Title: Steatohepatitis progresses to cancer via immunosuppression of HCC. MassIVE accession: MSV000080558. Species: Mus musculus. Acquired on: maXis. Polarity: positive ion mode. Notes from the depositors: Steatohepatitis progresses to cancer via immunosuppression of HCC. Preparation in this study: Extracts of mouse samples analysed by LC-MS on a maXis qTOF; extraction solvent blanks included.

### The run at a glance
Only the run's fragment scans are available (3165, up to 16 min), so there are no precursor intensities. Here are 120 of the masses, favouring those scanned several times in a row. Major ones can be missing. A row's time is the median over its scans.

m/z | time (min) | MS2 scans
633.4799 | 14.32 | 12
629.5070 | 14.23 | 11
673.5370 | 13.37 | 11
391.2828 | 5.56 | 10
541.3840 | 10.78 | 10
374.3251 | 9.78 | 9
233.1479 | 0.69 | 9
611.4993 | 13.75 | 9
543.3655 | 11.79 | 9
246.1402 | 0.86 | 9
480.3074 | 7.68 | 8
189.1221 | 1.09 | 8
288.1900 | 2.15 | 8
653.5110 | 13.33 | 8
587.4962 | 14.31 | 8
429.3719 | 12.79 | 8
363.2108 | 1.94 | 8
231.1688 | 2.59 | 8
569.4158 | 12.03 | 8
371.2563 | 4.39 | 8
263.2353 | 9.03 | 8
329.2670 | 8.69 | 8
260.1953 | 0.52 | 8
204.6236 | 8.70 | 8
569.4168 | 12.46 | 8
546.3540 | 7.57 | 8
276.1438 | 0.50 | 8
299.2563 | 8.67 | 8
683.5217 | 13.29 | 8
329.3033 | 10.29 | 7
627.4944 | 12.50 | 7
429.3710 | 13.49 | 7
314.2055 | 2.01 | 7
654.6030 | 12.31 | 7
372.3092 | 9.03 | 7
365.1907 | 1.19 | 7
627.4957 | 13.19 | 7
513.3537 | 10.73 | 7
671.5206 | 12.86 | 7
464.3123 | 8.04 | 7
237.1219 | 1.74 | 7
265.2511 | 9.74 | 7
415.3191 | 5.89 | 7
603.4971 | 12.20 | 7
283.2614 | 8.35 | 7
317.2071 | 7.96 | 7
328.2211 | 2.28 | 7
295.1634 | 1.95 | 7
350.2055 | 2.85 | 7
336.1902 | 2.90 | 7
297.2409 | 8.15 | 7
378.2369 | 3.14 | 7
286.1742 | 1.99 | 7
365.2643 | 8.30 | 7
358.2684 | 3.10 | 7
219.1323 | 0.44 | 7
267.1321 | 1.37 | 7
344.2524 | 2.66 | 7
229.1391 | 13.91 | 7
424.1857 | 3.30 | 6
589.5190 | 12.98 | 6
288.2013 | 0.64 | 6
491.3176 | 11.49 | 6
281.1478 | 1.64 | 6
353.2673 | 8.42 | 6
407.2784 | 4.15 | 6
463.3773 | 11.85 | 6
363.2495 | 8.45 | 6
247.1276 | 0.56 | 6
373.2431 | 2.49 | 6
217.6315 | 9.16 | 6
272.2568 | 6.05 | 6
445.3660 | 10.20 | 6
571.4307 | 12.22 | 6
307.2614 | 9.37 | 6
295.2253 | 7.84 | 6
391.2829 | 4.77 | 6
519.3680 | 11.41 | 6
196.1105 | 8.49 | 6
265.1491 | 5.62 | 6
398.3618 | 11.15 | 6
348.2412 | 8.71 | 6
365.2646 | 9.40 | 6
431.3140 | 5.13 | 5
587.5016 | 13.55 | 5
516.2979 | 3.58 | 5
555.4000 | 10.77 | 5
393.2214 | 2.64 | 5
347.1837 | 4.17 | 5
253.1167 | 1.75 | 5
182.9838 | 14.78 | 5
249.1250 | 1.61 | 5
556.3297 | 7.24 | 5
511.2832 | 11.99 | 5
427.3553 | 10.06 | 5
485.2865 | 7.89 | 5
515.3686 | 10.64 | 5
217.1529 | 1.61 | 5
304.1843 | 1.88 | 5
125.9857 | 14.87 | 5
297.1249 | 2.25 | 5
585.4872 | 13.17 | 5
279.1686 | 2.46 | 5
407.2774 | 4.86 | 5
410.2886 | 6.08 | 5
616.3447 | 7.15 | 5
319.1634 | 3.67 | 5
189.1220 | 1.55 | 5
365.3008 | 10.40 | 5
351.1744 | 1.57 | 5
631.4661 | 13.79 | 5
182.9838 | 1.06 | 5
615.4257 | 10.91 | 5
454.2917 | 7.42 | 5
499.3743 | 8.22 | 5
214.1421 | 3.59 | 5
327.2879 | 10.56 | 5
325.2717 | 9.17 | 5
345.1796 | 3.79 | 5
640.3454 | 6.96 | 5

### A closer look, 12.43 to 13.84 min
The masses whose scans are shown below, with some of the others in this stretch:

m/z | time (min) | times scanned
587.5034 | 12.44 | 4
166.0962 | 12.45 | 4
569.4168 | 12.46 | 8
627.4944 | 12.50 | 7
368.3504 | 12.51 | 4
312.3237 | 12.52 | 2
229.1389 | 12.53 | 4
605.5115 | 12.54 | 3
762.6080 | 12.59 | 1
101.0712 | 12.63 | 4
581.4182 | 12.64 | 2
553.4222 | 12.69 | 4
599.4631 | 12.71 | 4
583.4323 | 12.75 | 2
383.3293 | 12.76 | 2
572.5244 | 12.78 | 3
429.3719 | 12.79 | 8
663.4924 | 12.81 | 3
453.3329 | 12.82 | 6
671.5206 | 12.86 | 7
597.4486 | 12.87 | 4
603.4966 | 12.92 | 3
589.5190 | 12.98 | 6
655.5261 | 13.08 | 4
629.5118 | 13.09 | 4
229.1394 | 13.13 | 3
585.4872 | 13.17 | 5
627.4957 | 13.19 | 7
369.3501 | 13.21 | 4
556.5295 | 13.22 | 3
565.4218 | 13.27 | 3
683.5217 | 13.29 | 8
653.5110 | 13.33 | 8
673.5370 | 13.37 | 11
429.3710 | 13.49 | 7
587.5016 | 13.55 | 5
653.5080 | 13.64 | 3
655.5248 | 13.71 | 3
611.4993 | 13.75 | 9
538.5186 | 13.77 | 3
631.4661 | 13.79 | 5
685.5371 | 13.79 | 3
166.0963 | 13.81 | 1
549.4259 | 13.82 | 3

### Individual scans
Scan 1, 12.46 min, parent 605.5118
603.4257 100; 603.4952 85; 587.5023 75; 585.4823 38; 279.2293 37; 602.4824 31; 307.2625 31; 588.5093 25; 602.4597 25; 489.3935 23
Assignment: Ion formula probably C38H69O5+.

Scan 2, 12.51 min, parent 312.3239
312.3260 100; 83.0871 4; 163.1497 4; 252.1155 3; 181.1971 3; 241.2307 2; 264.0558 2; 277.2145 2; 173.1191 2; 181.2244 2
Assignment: Ion formula probably C20H42NO+. A better scan would help confirm this.

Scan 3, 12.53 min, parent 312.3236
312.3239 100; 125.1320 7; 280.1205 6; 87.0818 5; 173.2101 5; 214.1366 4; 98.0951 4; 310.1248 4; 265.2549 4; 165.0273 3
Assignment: Ion formula probably C20H42NO+.

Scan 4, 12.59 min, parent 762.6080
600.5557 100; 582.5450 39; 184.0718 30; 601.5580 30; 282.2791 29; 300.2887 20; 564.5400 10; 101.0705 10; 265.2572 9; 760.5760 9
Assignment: Ion C42H84NO10+, likely [M+H]+ of C42H83NO10; structure open. (p = 0.96). Class: Sphingolipids.
Assigned peaks: 282.2791 = C18H36NO+ | 300.2887 = C18H38NO2+ | 582.5450 = C36H72NO4+ | 600.5557 = C36H74NO5+

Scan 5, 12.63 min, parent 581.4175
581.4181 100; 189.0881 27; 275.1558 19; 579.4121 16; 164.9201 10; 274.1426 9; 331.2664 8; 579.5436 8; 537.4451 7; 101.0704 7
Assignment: Fragments with one fitting formula: 101.0704 C4H9N2O+.

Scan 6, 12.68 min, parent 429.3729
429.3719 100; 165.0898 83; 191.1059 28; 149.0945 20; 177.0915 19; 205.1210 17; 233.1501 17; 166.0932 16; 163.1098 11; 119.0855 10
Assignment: Ion formula probably C29H49O2+. (p = 0.59).
Assigned peaks: 119.0855 = C9H11+ | 149.0945 = C10H13O+ | 163.1098 = C11H15O+ | 165.0898 = C10H13O2+ | 177.0915 = C11H13O2+ | 191.1059 = C12H15O2+ | 205.1210 = C13H17O2+ | 429.3719 = C29H49O2+ (precursor)

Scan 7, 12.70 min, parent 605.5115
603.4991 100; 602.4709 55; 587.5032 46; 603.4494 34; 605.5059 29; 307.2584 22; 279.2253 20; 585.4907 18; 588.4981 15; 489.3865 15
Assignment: Ion formula probably C38H69O5+.

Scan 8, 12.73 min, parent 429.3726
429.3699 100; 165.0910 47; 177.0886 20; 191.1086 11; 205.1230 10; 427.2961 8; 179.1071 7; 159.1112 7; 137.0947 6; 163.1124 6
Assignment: Ion formula probably C29H49O2+. (p = 0.57).
Assigned peaks: 137.0947 = C9H13O+ | 165.0910 = C10H13O2+ | 179.1071 = C11H15O2+ | 205.1230 = C13H17O2+ | 429.3699 = C29H49O2+ (precursor)

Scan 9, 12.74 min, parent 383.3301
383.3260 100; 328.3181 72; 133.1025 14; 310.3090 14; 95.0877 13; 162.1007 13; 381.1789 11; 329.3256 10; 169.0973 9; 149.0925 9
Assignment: Ion formula probably C27H43O+. A better scan would help confirm this.

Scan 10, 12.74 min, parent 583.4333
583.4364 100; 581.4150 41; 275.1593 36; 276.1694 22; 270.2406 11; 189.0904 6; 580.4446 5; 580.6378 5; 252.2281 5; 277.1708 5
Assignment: Unassigned.

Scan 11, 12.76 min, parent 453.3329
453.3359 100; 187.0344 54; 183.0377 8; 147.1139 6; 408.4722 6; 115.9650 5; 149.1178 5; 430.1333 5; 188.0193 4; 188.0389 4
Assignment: Ion formula probably C30H45O3+. A better scan would help confirm this.

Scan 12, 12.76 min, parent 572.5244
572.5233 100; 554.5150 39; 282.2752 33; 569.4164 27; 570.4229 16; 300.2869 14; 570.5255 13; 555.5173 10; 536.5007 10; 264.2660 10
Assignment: Ion formula probably C34H70NO5+. A better scan would help confirm this.

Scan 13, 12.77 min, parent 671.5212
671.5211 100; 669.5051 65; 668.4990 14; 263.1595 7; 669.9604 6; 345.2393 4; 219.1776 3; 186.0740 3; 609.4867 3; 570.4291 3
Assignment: Ion formula probably C42H71O6+. A better scan would help confirm this.

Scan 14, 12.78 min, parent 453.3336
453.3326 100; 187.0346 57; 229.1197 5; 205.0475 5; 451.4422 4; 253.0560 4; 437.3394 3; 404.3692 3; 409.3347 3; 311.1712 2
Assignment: Ion formula probably C28H46NaO3+. (p = 0.58).
Assigned peaks: 187.0346 = C9H8NaO3+ | 453.3326 = C28H46NaO3+ (precursor)
Ranked candidates for C28H46O3 [M+Na]+: 0.11 Cc1c(O)cc2c(c1C=O)OC(C)(CCCC(C)CCCC(C)CCCC(C)C)CC2 | 0.10 Cc1cc(O)c(C=O)c2c1OC(C)(CCCC(C)CCCC(C)CCCC(C)C)CC2 | 0.06 CC(=O)c1c(O)ccc2c1OC(C)(CCCC(C)CCCC(C)CCCC(C)C)CC2 | 0.04 CC(=O)c1cc2c(cc1O)OC(C)(CCCC(C)CCCC(C)CCCC(C)C)CC2 | 0.69 something else

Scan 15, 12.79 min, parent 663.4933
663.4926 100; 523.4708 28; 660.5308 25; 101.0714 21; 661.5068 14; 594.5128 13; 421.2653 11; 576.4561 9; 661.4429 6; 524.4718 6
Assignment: Ion formula probably C36H72O8P+. A better scan would help confirm this.

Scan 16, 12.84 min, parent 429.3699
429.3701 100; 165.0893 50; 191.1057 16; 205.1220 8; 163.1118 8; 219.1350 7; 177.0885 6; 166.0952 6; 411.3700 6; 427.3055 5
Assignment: Composition C29H49O2+; not identified further. (p = 0.98).
Assigned peaks: 163.1118 = C11H15O+ | 165.0893 = C10H13O2+ | 191.1057 = C12H15O2+ | 205.1220 = C13H17O2+ | 429.3701 = C29H49O2+ (precursor)

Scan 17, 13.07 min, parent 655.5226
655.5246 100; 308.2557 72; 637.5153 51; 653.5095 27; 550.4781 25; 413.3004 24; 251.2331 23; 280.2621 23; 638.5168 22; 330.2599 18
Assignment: Ion C37H71N2O7+, likely [M+H]+ of C37H70N2O7; structure open. (p = 0.98). Class: Carboxylic acids and derivatives.
Assigned peaks: 280.2621 = C18H34NO+ | 308.2557 = C19H34NO2+ | 330.2599 = C18H36NO4+ | 413.3004 = C22H41N2O5+ | 550.4781 = C34H64NO4+ | 637.5153 = C37H69N2O6+ (loss of H2O) | 655.5246 = C37H71N2O7+ (precursor)
Ranked candidates for C37H70N2O7 [M+H]+: 0.49 CC(C)CCCCCCCCCCCC(=O)OC(CCCCCCCCCCCC(C)C)CC(=O)NCC(=O)NC(CO)C(=O)O | 0.08 NAGlySer 15:0/17:0, CCCCCCCCCCCCCCC(=O)OC(CCCCCCCC)CCCCCCCC(=O)NCC(=O)NC(CO)C(=O)O | 0.03 CCCC(C)CCCCCCCCCC(CC(=O)NCC(=O)NC(CO)C(=O)O)OC(=O)CCCCCCCCCCCC(C)C | 0.40 something else

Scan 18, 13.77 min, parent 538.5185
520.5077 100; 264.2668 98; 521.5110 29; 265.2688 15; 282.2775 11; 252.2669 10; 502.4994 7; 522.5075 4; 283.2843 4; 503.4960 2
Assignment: Cer 18:1;O2/16:0, C34H67NO3, [M+H]+; ceramide by its class-specific fragments. Double-bond positions are not determined.
Assigned peaks: 252.2669 = C17H34N+ | 264.2668 = C18H34N+ | 282.2775 = C18H36NO+ | 502.4994 = C34H64NO+ (loss of 2 H2O) | 520.5077 = C34H66NO2+ (loss of H2O)

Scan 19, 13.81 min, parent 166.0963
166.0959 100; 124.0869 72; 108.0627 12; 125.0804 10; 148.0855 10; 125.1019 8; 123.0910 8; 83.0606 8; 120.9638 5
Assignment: Ion C8H12N3O+, likely [M+H]+ of C8H11N3O; structure open. (p = 0.91). Class: Organonitrogen compounds.
Assigned peaks: 83.0606 = C4H7N2+ (loss of C4H5NO) | 123.0910 = C7H11N2+ (loss of HNCO) | 124.0869 = C6H10N3+ (loss of C2H2O) | 148.0855 = C8H10N3+ (loss of H2O) | 166.0959 = C8H12N3O+ (precursor)
Ranked candidates for C8H11N3O [M+H]+: 0.05 N-(4,6-dimethylpyrimidin-2-yl)acetamide, CC(=O)Nc1nc(C)cc(C)n1 | 0.05 N-(2,5-dimethylpyrimidin-4-yl)acetamide, CC(=O)Nc1nc(C)ncc1C (in silico) | 0.90 something else

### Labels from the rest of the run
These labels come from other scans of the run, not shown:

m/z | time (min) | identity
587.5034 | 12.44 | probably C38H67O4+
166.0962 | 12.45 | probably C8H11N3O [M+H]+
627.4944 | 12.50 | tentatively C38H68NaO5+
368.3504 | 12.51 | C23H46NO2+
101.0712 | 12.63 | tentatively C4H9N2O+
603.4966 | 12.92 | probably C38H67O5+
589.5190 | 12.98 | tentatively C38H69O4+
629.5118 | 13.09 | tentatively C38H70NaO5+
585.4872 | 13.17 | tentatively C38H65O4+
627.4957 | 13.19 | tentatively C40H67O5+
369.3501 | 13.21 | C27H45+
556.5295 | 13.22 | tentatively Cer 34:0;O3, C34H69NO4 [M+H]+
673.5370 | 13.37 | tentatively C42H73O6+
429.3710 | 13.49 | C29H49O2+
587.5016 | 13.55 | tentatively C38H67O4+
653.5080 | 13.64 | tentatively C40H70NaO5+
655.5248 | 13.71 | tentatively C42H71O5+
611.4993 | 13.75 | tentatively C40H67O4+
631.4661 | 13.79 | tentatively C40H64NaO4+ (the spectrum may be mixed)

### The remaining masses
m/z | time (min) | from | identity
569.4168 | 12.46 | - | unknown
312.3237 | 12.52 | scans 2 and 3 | tentatively C20H42NO+
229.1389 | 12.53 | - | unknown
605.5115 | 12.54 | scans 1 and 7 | tentatively C38H69O5+
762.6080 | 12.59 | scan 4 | probably C42H83NO10 [M+H]+
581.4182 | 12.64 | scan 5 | unknown
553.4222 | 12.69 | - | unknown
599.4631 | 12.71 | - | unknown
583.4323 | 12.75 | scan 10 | unknown
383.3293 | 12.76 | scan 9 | tentatively C27H43O+
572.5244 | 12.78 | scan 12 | tentatively C34H70NO5+
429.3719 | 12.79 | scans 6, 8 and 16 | tentatively C29H49O2+
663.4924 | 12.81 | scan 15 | tentatively C36H72O8P+
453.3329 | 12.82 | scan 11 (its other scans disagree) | tentatively C30H45O3+
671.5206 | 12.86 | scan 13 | tentatively C42H71O6+
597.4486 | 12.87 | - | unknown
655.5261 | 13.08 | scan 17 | probably C37H70N2O7 [M+H]+
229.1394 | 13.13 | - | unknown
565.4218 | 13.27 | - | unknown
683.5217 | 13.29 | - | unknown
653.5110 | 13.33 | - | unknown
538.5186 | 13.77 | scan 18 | Cer 18:1;O2/16:0, C34H67NO3 [M+H]+
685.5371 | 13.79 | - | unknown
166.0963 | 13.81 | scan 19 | probably C8H11N3O [M+H]+
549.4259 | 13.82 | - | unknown